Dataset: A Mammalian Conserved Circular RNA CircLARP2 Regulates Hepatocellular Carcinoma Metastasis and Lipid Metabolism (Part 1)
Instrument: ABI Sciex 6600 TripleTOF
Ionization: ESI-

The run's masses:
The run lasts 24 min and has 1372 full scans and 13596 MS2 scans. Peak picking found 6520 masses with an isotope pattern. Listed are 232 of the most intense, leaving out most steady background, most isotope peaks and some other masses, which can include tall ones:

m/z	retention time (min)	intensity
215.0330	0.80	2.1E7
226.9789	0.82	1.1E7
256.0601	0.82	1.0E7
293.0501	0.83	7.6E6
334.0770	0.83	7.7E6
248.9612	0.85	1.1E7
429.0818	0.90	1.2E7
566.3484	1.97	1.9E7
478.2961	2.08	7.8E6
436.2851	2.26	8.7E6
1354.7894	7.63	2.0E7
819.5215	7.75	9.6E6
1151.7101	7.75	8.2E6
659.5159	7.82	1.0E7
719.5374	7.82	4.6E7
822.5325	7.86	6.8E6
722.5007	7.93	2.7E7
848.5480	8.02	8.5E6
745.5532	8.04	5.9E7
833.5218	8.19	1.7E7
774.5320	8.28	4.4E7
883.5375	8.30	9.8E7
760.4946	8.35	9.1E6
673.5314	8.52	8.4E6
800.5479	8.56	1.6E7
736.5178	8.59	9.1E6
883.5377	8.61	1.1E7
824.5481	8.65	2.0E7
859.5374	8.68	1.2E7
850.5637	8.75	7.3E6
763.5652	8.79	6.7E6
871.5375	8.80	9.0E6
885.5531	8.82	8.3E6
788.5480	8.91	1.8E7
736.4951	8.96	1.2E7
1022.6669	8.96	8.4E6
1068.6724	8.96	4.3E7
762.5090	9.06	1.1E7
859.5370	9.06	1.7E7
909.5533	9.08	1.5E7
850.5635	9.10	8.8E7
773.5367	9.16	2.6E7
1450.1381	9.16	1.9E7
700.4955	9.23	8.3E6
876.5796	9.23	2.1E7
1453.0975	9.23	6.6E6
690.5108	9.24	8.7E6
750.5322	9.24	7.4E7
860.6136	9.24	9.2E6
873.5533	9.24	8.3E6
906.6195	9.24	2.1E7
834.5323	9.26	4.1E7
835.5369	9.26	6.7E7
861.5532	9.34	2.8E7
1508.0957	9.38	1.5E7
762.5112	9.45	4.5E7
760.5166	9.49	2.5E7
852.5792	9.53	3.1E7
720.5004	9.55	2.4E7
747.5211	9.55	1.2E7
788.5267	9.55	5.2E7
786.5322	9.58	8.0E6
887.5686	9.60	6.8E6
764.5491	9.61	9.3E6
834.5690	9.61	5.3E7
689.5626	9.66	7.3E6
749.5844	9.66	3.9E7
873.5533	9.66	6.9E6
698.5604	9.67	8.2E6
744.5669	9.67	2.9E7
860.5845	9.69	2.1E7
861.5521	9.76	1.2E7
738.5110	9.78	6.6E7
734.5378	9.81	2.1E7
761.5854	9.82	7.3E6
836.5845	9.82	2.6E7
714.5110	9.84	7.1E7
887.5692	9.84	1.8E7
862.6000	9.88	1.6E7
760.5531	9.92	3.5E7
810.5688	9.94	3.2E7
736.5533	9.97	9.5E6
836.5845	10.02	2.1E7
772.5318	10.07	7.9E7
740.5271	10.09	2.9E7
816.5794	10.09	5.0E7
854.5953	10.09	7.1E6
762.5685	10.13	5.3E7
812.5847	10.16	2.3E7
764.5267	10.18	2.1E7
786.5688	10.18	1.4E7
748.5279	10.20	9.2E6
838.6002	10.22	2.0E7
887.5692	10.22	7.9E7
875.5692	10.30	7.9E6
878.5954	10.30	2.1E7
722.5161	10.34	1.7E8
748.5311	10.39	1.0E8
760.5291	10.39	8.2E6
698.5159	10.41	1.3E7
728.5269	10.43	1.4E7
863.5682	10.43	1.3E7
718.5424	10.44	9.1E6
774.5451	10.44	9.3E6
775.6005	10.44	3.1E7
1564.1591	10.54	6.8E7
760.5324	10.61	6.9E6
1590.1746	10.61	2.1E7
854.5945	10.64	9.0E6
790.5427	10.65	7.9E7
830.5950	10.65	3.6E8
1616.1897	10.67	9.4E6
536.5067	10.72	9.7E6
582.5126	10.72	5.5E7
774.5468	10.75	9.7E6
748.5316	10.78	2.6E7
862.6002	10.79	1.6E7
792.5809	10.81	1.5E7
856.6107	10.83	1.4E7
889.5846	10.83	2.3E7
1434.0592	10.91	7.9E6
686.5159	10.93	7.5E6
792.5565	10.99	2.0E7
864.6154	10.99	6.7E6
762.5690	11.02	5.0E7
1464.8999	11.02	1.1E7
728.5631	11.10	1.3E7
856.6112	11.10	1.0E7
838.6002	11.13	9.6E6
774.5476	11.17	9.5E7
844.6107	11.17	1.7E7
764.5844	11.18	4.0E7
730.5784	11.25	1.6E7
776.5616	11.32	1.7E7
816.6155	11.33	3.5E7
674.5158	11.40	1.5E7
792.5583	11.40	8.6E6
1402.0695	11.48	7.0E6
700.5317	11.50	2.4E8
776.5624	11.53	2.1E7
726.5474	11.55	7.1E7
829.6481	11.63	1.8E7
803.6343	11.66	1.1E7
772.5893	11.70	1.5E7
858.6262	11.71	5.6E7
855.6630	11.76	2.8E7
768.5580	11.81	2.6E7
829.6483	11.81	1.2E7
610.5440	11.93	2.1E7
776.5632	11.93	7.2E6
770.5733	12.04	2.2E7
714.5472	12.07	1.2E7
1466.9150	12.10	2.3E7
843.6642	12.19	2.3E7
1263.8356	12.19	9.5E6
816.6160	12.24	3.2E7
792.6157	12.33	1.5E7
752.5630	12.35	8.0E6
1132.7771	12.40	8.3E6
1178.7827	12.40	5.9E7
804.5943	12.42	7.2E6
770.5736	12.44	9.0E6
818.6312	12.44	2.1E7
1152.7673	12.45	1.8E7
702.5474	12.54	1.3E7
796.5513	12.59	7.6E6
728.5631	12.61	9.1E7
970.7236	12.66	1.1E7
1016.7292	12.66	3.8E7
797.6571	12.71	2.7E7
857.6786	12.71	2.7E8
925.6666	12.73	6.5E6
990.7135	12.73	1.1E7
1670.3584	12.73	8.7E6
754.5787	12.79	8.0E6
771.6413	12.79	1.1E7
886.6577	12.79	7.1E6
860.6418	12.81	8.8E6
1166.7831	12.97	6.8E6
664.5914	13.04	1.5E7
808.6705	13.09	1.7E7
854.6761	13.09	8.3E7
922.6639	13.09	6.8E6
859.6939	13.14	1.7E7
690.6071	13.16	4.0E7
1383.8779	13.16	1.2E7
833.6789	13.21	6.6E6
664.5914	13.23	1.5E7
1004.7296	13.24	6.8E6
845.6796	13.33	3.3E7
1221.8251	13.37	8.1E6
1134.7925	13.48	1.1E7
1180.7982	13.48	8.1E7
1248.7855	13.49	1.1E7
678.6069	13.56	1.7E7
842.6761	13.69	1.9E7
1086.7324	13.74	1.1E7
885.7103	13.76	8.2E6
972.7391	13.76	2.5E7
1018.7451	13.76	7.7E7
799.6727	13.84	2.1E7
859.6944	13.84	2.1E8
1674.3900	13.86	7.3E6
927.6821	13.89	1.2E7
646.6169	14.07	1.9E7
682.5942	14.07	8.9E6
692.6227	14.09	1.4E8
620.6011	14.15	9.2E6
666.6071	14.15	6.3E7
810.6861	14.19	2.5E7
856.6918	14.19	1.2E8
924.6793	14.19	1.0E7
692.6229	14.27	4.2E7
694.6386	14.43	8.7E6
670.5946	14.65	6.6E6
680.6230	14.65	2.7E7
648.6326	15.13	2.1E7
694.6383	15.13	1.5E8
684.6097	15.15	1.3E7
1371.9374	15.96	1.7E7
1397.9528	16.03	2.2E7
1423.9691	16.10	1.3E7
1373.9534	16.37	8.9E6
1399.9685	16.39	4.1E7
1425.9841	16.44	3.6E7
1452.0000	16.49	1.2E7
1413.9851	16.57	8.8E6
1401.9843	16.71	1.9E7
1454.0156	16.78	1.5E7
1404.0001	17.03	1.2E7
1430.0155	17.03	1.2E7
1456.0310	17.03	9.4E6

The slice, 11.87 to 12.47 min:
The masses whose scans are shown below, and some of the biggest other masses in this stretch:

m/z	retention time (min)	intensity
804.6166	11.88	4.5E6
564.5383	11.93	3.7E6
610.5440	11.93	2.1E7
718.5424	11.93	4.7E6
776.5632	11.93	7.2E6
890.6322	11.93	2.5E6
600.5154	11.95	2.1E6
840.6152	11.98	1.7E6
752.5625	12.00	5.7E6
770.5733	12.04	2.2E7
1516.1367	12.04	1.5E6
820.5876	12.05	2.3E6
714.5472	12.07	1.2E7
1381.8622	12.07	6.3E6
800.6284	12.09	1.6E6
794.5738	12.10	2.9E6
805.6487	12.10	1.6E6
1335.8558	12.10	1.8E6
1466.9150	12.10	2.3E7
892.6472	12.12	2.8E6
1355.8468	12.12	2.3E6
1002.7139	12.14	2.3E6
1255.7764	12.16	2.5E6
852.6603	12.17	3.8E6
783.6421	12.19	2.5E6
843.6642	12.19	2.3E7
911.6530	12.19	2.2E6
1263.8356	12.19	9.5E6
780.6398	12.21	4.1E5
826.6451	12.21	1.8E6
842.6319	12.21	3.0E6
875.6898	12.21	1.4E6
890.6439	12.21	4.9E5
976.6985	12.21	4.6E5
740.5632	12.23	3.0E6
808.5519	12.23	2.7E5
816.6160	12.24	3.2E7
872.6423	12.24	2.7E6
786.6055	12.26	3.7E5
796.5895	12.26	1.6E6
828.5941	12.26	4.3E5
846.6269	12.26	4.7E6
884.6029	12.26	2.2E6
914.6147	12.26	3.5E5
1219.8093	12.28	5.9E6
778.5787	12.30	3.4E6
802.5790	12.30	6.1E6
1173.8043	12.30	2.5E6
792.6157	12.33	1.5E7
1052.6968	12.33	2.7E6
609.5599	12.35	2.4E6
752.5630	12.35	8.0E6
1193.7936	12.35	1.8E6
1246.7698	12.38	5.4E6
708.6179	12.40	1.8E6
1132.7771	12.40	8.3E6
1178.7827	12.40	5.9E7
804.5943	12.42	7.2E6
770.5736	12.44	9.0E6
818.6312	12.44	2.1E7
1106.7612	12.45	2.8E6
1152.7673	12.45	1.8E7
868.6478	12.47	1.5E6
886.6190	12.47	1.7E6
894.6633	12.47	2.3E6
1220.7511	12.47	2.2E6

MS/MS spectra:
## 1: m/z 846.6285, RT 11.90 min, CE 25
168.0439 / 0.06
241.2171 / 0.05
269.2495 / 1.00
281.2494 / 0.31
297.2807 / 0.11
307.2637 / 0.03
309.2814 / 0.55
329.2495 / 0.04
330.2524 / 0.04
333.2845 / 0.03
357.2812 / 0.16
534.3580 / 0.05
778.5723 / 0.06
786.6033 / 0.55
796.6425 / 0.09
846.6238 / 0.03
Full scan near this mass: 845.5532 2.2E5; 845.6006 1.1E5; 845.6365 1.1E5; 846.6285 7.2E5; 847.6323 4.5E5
Level 3: PC 17:0_20:1 | C45H88NO8P | [M+HCOO]-.
Fragment ions: 168.0439 = C4H11NO4P- | 269.2495 = C17H33O2- | 281.2494 = C18H33O2- | 297.2807 = C19H37O2- | 309.2814 = C20H37O2- | 329.2495 = C22H33O2- | 357.2812 = C24H37O2- | 534.3580 = C27H53NO7P- | 786.6033 = C44H85NO8P- | 846.6238 = C46H89NO10P- (precursor)

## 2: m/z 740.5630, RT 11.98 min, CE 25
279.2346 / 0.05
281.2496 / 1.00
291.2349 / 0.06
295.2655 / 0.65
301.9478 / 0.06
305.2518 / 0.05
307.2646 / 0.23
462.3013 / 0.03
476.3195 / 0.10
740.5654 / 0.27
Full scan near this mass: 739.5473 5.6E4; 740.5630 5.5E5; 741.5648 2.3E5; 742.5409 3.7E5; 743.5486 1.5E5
Ion C42H79NO7P-, likely [M-H]- of C42H80NO7P; structure open. Likely class: Glycerophospholipids.
Fragment ions: 279.2346 = C18H31O2- | 281.2496 = C18H33O2- | 291.2349 = C19H31O2- | 295.2655 = C19H35O2- | 307.2646 = C20H35O2- | 740.5654 = C42H79NO7P- (precursor)

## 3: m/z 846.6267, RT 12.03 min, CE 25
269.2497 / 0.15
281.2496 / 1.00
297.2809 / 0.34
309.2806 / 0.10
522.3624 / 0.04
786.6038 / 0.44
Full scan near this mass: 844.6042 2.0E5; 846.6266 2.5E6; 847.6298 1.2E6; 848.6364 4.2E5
phosphatidylcholine; PC 18:1_19:0; C45H88NO8P; [M+HCOO]-.
Fragment ions: 269.2497 = C17H33O2- | 281.2496 = C18H33O2- | 297.2809 = C19H37O2- | 309.2806 = C20H37O2- | 786.6038 = C44H85NO8P-

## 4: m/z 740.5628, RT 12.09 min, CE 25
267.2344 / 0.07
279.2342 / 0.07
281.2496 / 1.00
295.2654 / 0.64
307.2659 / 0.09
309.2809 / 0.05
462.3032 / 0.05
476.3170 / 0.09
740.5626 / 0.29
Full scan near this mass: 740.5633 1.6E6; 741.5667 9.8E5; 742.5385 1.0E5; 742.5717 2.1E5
Ion C42H79NO7P-, likely [M-H]- of C42H80NO7P; structure open. Likely class: Glycerophospholipids.
Fragment ions: 267.2344 = C17H31O2- | 279.2342 = C18H31O2- | 281.2496 = C18H33O2- | 295.2654 = C19H35O2- | 307.2659 = C20H35O2- | 309.2809 = C20H37O2- | 476.3170 = C24H47NO6P- | 740.5626 = C42H79NO7P- (precursor)

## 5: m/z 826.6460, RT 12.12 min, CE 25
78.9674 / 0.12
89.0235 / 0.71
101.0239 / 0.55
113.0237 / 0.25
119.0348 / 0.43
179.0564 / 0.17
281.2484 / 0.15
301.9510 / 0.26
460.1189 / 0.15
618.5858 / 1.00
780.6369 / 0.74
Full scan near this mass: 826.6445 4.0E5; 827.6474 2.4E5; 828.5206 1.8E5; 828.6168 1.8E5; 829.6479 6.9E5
Composition C47H88NO10-; not identified further.
Fragment ions: 101.0239 = C4H5O3- | 119.0348 = C4H7O4- | 179.0564 = C6H11O6- | 618.5858 = C40H76NO3- | 780.6369 = C46H86NO8-

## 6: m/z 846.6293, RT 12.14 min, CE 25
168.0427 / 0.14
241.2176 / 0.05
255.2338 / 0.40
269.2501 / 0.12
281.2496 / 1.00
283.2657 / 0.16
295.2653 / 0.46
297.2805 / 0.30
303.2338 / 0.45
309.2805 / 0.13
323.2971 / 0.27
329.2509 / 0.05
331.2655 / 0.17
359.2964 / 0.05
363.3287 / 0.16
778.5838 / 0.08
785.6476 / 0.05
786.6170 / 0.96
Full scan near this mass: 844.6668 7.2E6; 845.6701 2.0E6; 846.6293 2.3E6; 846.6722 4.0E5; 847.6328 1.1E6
Composition C46H89NO10P-; not identified further.
Fragment ions: 168.0427 = C4H11NO4P- | 241.2176 = C15H29O2- | 255.2338 = C16H31O2- | 269.2501 = C17H33O2- | 281.2496 = C18H33O2- | 283.2657 = C18H35O2- | 295.2653 = C19H35O2- | 297.2805 = C19H37O2- | 303.2338 = C20H31O2- | 309.2805 = C20H37O2- | 323.2971 = C21H39O2- | 331.2655 = C22H35O2- | 359.2964 = C24H39O2- | 363.3287 = C24H43O2-

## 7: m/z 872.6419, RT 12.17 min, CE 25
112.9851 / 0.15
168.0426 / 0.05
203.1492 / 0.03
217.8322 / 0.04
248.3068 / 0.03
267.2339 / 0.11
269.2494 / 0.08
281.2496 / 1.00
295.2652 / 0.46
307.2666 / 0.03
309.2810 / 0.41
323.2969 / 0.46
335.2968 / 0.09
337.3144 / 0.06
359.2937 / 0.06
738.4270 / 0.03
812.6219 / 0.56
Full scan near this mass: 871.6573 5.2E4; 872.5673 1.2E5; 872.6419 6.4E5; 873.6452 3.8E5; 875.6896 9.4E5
Lipid: PC 39:2 (C47H90NO8P, [M+HCOO]-).
Fragment ions: 267.2339 = C17H31O2- | 269.2494 = C17H33O2- | 281.2496 = C18H33O2- | 295.2652 = C19H35O2- | 309.2810 = C20H37O2- | 323.2969 = C21H39O2- | 335.2968 = C22H39O2- | 812.6219 = C46H87NO8P-

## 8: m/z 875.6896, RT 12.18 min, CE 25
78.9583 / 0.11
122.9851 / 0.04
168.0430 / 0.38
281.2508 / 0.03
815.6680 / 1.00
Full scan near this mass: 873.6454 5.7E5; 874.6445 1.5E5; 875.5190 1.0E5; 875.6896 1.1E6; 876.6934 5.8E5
Likely the lipid SM 42:1;O3 (C47H95N2O7P, [M+HCOO]-).
Fragment ions: 122.9851 = C2H4O4P- | 168.0430 = C4H11NO4P- | 815.6680 = C46H92N2O7P-

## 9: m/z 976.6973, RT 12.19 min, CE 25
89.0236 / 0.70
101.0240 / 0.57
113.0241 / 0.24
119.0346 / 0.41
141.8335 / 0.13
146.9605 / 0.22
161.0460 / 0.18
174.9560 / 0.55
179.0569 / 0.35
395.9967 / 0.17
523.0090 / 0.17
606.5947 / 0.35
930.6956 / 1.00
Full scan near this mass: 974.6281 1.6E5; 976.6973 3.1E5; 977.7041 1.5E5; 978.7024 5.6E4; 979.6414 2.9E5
Composition C52H98NO15-; not identified further.

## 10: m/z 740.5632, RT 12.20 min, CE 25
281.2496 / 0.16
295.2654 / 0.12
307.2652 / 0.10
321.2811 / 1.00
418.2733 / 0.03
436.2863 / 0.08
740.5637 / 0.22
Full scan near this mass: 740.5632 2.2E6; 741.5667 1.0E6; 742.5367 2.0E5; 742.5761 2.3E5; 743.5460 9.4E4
Ion formula probably C42H79NO7P-.
Fragment ions: 281.2496 = C18H33O2- | 295.2654 = C19H35O2- | 307.2652 = C20H35O2- | 321.2811 = C21H37O2- | 740.5637 = C42H79NO7P- (precursor)

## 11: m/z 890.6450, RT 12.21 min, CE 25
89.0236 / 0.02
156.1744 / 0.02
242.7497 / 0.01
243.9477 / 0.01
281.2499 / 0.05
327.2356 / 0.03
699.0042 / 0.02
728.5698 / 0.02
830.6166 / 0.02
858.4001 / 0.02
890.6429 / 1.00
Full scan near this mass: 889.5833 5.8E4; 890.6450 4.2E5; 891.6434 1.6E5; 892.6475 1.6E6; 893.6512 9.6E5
Ion formula probably C48H92NO11S-. A better scan would help confirm this.

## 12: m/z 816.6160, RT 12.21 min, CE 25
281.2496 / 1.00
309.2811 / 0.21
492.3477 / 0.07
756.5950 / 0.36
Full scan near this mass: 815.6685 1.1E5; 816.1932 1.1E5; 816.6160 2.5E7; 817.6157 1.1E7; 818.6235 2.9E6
Elutes with scan 5, and the two masses fit one molecule, C46H87NO8, as [M+HCOO]- there and [M+Cl]- here. Going by this scan only: Ion C45H87NO9P-, likely [M+HCOO]- of C44H86NO7P; structure open.
Fragment ions: 281.2496 = C18H33O2- | 309.2811 = C20H37O2- | 492.3477 = C25H51NO6P- | 756.5950 = C43H83NO7P-

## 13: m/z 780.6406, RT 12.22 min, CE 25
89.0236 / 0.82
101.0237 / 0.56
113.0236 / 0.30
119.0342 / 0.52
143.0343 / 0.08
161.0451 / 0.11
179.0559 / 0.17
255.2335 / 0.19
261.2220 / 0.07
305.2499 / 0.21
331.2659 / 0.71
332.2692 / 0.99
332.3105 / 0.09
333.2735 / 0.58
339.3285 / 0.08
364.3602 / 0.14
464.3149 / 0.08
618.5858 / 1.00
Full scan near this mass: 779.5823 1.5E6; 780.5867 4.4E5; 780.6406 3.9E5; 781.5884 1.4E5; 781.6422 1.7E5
Comes out with scan 5, and the two masses fit one molecule, C46H87NO8, as [M+HCOO]- there and [M-H]- here. That would make the ion C46H86NO8-.

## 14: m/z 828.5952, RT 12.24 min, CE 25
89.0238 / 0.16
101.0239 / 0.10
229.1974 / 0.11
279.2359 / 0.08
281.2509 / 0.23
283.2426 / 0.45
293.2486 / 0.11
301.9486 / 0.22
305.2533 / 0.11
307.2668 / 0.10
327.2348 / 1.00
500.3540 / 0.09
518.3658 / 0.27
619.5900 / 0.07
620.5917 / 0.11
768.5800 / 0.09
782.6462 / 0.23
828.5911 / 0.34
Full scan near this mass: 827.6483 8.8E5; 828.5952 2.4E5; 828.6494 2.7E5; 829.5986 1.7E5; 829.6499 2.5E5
A weak lead: PE O-44:8, C49H84NO7P, [M-H]-. The spectrum may be mixed.
Fragment ions: 89.0238 = C3H5O3- | 101.0239 = C4H5O3- | 229.1974 = C17H25- | 293.2486 = C19H33O2- | 327.2348 = C22H31O2- | 500.3540 = C27H51NO5P- | 518.3658 = C34H48NO3- | 828.5911 = C49H83NO7P- (precursor)

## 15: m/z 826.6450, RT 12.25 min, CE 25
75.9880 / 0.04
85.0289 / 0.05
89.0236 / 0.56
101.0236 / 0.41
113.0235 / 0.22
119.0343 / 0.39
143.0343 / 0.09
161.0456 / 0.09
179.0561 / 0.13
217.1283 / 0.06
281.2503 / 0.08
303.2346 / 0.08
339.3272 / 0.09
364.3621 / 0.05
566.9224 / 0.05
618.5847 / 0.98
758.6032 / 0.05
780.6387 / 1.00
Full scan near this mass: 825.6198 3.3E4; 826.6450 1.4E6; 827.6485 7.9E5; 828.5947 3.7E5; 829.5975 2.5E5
Elutes with scan 13, and the two masses fit one molecule, C46H87NO8, as [M-H]- there and [M+HCOO]- here. The ion is then C47H88NO10-.
Fragment ions: 85.0289 = C4H5O2- | 161.0456 = C6H9O5- | 179.0561 = C6H11O6- | 281.2503 = C18H33O2- | 303.2346 = C20H31O2- | 339.3272 = C22H43O2- | 618.5847 = C40H76NO3- | 780.6387 = C46H86NO8-

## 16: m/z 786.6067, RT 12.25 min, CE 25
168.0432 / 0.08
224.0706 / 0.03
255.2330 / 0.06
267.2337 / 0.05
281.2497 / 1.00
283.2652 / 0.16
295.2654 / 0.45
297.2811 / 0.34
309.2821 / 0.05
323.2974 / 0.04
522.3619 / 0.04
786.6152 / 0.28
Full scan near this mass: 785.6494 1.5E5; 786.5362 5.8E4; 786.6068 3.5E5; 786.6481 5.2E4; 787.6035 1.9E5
This mass peaks at the same time as that of scan 1, whose fragments include this mass, so it may be a piece formed before the scan. From this scan alone: Ion C44H85NO8P-, likely [M-H]- of C44H86NO8P; structure open. Likely class: Glycerophospholipids.
Fragment ions: 168.0432 = C4H11NO4P- | 255.2330 = C16H31O2- | 267.2337 = C17H31O2- | 281.2497 = C18H33O2- | 283.2652 = C18H35O2- | 295.2654 = C19H35O2- | 297.2811 = C19H37O2-

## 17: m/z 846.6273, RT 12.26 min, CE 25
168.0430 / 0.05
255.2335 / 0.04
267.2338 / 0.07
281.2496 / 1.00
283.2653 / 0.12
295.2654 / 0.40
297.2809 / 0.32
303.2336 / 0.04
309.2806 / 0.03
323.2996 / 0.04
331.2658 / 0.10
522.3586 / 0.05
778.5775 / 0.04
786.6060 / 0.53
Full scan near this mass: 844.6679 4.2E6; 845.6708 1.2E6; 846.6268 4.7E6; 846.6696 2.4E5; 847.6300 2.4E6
phosphatidylcholine; PC 37:1; C45H88NO8P; [M+HCOO]-. Sum composition; the individual chains are not resolved.
Fragment ions: 168.0430 = C4H11NO4P- | 255.2335 = C16H31O2- | 267.2338 = C17H31O2- | 281.2496 = C18H33O2- | 283.2653 = C18H35O2- | 295.2654 = C19H35O2- | 297.2809 = C19H37O2- | 303.2336 = C20H31O2- | 331.2658 = C22H35O2- | 522.3586 = C26H53NO7P- | 786.6060 = C44H85NO8P-

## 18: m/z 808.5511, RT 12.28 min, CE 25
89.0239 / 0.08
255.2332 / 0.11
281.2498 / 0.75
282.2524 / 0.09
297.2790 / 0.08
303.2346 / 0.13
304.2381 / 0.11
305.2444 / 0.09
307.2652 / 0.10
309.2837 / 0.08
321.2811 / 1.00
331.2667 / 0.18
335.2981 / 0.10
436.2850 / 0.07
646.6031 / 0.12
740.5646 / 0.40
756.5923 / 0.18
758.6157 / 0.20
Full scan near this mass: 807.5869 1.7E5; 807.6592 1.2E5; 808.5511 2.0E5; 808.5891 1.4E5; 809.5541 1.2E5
This mass peaks at the same time as that of scan 2, and together they fit one molecule, C42H80NO7P, as [M-H]- there and [M-H+HCOONa]- here. The ion is then C43H80NNaO9P-.
Fragment ions: 89.0239 = C3H5O3- | 255.2332 = C16H31O2- | 281.2498 = C18H33O2- | 303.2346 = C20H31O2- | 307.2652 = C20H35O2- | 321.2811 = C21H37O2- | 740.5646 = C42H79NO7P-

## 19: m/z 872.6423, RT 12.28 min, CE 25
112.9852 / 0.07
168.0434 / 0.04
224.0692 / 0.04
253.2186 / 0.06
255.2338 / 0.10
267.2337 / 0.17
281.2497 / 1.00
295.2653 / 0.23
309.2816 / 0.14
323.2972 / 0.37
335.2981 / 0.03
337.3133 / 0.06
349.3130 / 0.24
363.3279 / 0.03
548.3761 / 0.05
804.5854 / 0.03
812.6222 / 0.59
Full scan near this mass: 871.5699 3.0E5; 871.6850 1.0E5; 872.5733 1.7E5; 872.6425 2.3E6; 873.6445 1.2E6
phosphatidylcholine; PC 39:2; C47H90NO8P; [M+HCOO]-. Sum composition; the individual chains are not resolved.
Fragment ions: 168.0434 = C4H11NO4P- | 253.2186 = C16H29O2- | 255.2338 = C16H31O2- | 267.2337 = C17H31O2- | 281.2497 = C18H33O2- | 295.2653 = C19H35O2- | 309.2816 = C20H37O2- | 323.2972 = C21H39O2- | 337.3133 = C22H41O2- | 349.3130 = C23H41O2- | 812.6222 = C46H87NO8P-

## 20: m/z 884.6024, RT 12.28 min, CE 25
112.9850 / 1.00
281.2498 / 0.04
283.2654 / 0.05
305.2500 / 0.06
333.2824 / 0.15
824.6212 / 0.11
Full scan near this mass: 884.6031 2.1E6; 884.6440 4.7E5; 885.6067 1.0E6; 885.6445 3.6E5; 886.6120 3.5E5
Comes out with scan 12, and together they fit one molecule, C44H86NO7P, as [M+HCOO]- there and [M+HCOO+HCOONa]- here. So this ion is probably C46H88NNaO11P-.

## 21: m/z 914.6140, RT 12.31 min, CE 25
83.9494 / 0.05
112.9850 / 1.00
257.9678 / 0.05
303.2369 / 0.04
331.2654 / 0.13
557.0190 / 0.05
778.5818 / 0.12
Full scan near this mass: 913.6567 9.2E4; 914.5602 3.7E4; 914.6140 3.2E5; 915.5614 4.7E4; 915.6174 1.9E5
This mass peaks at the same time as that of scan 1, and the two masses fit one molecule, C45H88NO8P, as [M+HCOO]- there and [M+HCOO+HCOONa]- here. So this ion is probably C47H90NNaO12P-.

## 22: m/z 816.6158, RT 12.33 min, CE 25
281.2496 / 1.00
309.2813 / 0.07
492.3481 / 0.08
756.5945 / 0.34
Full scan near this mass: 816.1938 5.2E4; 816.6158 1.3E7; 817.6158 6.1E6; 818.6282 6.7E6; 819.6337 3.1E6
This mass peaks at the same time as that of scan 5, and the two masses fit one molecule, C46H87NO8, as [M+HCOO]- there and [M+Cl]- here. Without that clue: Ion C45H87NO9P-, likely [M+HCOO]- of C44H86NO7P; structure open. Likely class: Glycerophospholipids.
Fragment ions: 281.2496 = C18H33O2- | 309.2813 = C20H37O2- | 492.3481 = C25H51NO6P- | 756.5945 = C43H83NO7P-

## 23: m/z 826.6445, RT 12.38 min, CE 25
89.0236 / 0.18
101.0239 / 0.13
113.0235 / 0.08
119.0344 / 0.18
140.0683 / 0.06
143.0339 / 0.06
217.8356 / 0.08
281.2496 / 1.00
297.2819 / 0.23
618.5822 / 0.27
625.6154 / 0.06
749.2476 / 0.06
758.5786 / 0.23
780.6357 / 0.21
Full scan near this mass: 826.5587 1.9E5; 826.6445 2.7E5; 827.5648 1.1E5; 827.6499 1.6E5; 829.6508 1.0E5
Appears at about the same time as scan 13, and the two masses fit one molecule, C46H87NO8, as [M-H]- there and [M+HCOO]- here. That would make the ion C47H88NO10-.
Fragment ions: 101.0239 = C4H5O3- | 119.0344 = C4H7O4- | 281.2496 = C18H33O2- | 297.2819 = C19H37O2- | 625.6154 = C40H81O4-

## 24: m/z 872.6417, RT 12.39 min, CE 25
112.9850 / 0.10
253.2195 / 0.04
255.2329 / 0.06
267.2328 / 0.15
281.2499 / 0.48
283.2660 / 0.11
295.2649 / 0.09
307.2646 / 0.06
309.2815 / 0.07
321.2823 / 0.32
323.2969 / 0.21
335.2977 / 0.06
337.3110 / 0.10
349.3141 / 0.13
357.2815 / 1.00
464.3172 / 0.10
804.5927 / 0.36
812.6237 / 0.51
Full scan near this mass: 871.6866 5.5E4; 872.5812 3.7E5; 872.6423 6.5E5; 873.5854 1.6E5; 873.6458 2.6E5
Lipid: PC 39:2 (C47H90NO8P, [M+HCOO]-).
Fragment ions: 255.2329 = C16H31O2- | 281.2499 = C18H33O2- | 283.2660 = C18H35O2- | 295.2649 = C19H35O2- | 307.2646 = C20H35O2- | 309.2815 = C20H37O2- | 323.2969 = C21H39O2- | 357.2815 = C24H37O2- | 804.5927 = C47H83NO7P-

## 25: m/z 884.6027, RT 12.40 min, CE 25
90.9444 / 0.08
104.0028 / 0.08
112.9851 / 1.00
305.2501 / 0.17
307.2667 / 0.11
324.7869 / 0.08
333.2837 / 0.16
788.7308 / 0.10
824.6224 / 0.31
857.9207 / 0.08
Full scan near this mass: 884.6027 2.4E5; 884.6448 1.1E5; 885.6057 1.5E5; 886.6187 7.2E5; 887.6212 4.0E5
Appears at about the same time as scan 12, and together they fit one molecule, C44H86NO7P, as [M+HCOO]- there and [M+HCOO+HCOONa]- here. That would make the ion C46H88NNaO11P-.
Fragment ions: 112.9851 = C2H2NaO4- | 305.2501 = C20H33O2-

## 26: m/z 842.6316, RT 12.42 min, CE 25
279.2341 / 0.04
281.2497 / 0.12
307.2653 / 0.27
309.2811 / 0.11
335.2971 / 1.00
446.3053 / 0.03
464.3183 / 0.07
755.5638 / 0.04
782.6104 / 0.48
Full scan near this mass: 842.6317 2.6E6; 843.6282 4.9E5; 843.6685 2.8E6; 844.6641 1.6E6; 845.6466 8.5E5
A weak lead: PC O-38:3, C46H88NO7P, [M+HCOO]-.
Fragment ions: 281.2497 = C18H33O2- | 307.2653 = C20H35O2- | 309.2811 = C20H37O2- | 335.2971 = C22H39O2- | 782.6104 = C45H85NO7P-

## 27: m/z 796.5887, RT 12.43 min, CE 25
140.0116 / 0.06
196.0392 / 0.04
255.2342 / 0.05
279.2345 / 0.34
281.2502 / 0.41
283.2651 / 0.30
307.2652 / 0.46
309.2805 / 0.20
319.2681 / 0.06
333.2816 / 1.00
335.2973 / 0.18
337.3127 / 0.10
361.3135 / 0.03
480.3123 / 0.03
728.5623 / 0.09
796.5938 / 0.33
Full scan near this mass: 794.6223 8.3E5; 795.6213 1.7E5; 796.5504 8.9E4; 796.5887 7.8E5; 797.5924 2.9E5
PE 40:3, C45H84NO8P, [M-H]-; phosphatidylethanolamine by its class-specific fragments. Only the total of carbons and double bonds is known.
Fragment ions: 140.0116 = C2H7NO4P- | 196.0392 = C5H11NO5P- | 255.2342 = C16H31O2- | 279.2345 = C18H31O2- | 281.2502 = C18H33O2- | 283.2651 = C18H35O2- | 307.2652 = C20H35O2- | 309.2805 = C20H37O2- | 333.2816 = C22H37O2- | 335.2973 = C22H39O2- | 337.3127 = C22H41O2- | 728.5623 = C41H79NO7P- | 796.5938 = C45H83NO8P- (precursor)

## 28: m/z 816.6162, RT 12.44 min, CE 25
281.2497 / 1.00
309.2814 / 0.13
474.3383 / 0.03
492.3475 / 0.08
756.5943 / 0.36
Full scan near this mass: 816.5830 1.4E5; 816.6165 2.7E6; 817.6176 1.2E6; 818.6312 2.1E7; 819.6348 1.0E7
This mass peaks at the same time as that of scan 5, and the two masses fit one molecule, C46H87NO8, as [M+HCOO]- there and [M+Cl]- here. Going by this scan only: Ion C45H87NO9P-, likely [M+HCOO]- of C44H86NO7P; structure open. Likely class: Glycerophospholipids.
Fragment ions: 281.2497 = C18H33O2- | 309.2814 = C20H37O2- | 492.3475 = C25H51NO6P- | 756.5943 = C43H83NO7P-

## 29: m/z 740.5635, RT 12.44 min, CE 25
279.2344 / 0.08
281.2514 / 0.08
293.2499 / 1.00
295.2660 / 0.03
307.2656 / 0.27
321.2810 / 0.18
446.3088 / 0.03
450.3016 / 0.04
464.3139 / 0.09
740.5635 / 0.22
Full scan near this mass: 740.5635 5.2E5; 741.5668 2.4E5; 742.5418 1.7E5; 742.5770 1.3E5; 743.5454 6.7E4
Ion C42H79NO7P-, likely [M-H]- of C42H80NO7P; structure open.
Fragment ions: 279.2344 = C18H31O2- | 293.2499 = C19H33O2- | 307.2656 = C20H35O2- | 321.2810 = C21H37O2- | 740.5635 = C42H79NO7P- (precursor)

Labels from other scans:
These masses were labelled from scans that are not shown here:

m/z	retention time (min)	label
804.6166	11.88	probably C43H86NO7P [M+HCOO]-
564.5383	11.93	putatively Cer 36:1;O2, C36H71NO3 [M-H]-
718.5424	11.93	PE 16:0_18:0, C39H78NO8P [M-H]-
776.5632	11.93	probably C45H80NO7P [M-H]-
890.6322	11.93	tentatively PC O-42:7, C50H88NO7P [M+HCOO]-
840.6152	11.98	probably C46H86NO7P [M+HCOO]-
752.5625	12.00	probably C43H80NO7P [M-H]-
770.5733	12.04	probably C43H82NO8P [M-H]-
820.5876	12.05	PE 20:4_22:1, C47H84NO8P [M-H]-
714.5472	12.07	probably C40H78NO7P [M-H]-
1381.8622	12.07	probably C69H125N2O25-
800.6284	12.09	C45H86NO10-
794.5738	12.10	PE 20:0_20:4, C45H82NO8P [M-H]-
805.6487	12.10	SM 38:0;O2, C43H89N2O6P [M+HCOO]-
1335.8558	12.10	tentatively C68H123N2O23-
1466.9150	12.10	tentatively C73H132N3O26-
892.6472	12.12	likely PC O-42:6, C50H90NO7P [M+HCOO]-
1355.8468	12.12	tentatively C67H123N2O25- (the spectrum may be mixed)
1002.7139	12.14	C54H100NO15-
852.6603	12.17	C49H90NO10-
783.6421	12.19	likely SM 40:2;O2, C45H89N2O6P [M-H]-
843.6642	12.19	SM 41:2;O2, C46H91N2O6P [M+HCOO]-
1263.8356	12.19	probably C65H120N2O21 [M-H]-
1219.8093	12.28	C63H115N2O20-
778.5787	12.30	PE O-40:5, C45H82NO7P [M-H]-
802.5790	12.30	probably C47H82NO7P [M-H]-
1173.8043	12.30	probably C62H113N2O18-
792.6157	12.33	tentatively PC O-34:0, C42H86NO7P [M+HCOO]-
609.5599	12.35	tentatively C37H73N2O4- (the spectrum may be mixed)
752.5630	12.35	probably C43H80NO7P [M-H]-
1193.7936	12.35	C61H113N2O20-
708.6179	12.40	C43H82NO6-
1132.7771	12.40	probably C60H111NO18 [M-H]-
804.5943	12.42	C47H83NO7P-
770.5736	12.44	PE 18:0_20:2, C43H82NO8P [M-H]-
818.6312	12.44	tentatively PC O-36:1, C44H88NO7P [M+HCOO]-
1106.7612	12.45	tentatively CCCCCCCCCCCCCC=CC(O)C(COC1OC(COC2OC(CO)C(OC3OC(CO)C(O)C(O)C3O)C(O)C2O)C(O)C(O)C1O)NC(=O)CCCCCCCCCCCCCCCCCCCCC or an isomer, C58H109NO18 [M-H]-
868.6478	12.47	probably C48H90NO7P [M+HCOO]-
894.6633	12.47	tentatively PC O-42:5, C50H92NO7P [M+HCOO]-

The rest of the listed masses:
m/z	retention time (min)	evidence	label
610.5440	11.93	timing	probably [M+HCOO]- of the molecule that gives 564.5383 (putatively Cer 36:1;O2)
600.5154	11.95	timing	probably [M+Cl]- of the molecule that gives 564.5383 (putatively Cer 36:1;O2)
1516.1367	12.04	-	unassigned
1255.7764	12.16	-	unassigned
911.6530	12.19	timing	probably [M+HCOO+HCOONa]- of the molecule that gives 843.6642 (SM 41:2;O2)
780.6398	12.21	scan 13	probably C46H87NO8 [M-H]- (the spectrum may be mixed)
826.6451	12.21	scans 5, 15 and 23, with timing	probably [M+HCOO]- of the molecule that gives 780.6398 (C46H87NO8)
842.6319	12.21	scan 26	tentatively PC O-38:3, C46H88NO7P [M+HCOO]-
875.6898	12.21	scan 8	likely SM 42:1;O3, C47H95N2O7P [M+HCOO]-
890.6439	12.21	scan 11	tentatively C48H92NO11S-
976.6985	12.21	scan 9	probably C52H98NO15-
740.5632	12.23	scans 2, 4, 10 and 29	probably C42H80NO7P [M-H]-
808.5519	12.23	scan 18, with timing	probably [M-H+HCOONa]- of the molecule that gives 740.5632 (C42H80NO7P)
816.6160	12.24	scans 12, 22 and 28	probably C44H86NO7P [M+HCOO]-
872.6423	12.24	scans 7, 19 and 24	PC 39:2, C47H90NO8P [M+HCOO]-
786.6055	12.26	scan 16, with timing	C44H85NO8P-, probably an in-source fragment of the molecule that gives 846.6269 (PC 17:0_20:1)
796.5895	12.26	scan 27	PE 40:3, C45H84NO8P [M-H]-
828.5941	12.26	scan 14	tentatively PE O-44:8, C49H84NO7P [M-H]- (the spectrum may be mixed)
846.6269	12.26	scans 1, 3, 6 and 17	PC 17:0_20:1, C45H88NO8P [M+HCOO]-
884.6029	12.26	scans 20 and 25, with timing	probably [M+HCOO+HCOONa]- of the molecule that gives 816.6160 (C44H86NO7P)
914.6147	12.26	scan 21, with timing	probably [M+HCOO+HCOONa]- of the molecule that gives 846.6269 (PC 17:0_20:1)
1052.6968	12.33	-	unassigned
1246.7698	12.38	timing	probably [M+CF3COO]- of the molecule that gives 1132.7771 (C60H111NO18)
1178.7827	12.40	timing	probably [M+HCOO]- of the molecule that gives 1132.7771 (C60H111NO18)
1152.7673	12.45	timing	probably [M+HCOO]- of the molecule that gives 1106.7612 (C58H109NO18)
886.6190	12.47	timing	probably [M+HCOO+HCOONa]- of the molecule that gives 818.6312 (tentatively PC O-36:1)
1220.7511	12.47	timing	probably [M+CF3COO]- of the molecule that gives 1106.7612 (C58H109NO18)

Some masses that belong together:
- At 11.93 min, 3 masses probably come from one molecule, putatively Cer 36:1;O2 (C36H71NO3): 564.5383 [M-H]-, 610.5440 [M+HCOO]- and 600.5154 [M+Cl]-.
- At 12.19 min, 2 masses probably come from one molecule, SM 41:2;O2 (C46H91N2O6P): 843.6642 [M+HCOO]- and 911.6530 [M+HCOO+HCOONa]-.
- At 12.21 min, 2 masses probably come from one molecule, C46H87NO8: 780.6398 [M-H]- and 826.6451 [M+HCOO]-.
- At 12.23 min, 2 masses probably come from one molecule, C42H80NO7P: 740.5632 [M-H]- and 808.5519 [M-H+HCOONa]-.
- At 12.24 min, 2 masses probably come from one molecule, C44H86NO7P: 816.6160 [M+HCOO]- and 884.6029 [M+HCOO+HCOONa]-.
- At 12.26 min, 3 masses probably come from one molecule, PC 17:0_20:1 (C45H88NO8P): 846.6269 [M+HCOO]-, 914.6147 [M+HCOO+HCOONa]- and 786.6055 fragment.
- At 12.40 min, 3 masses probably come from one molecule, C60H111NO18: 1132.7771 [M-H]-, 1178.7827 [M+HCOO]- and 1246.7698 [M+CF3COO]-.
- At 12.44 min, 2 masses probably come from one molecule, tentatively PC O-36:1 (C44H88NO7P): 818.6312 [M+HCOO]- and 886.6190 [M+HCOO+HCOONa]-.
- At 12.45 min, 3 masses probably come from one molecule, tentatively CCCCCCCCCCCCCC=CC(O)C(COC1OC(COC2OC(CO)C(OC3OC(CO)C(O)C(O)C3O)C(O)C2O)C(O)C(O)C1O)NC(=O)CCCCCCCCCCCCCCCCCCCCC or an isomer (C58H109NO18): 1106.7612 [M-H]-, 1152.7673 [M+HCOO]- and 1220.7511 [M+CF3COO]-.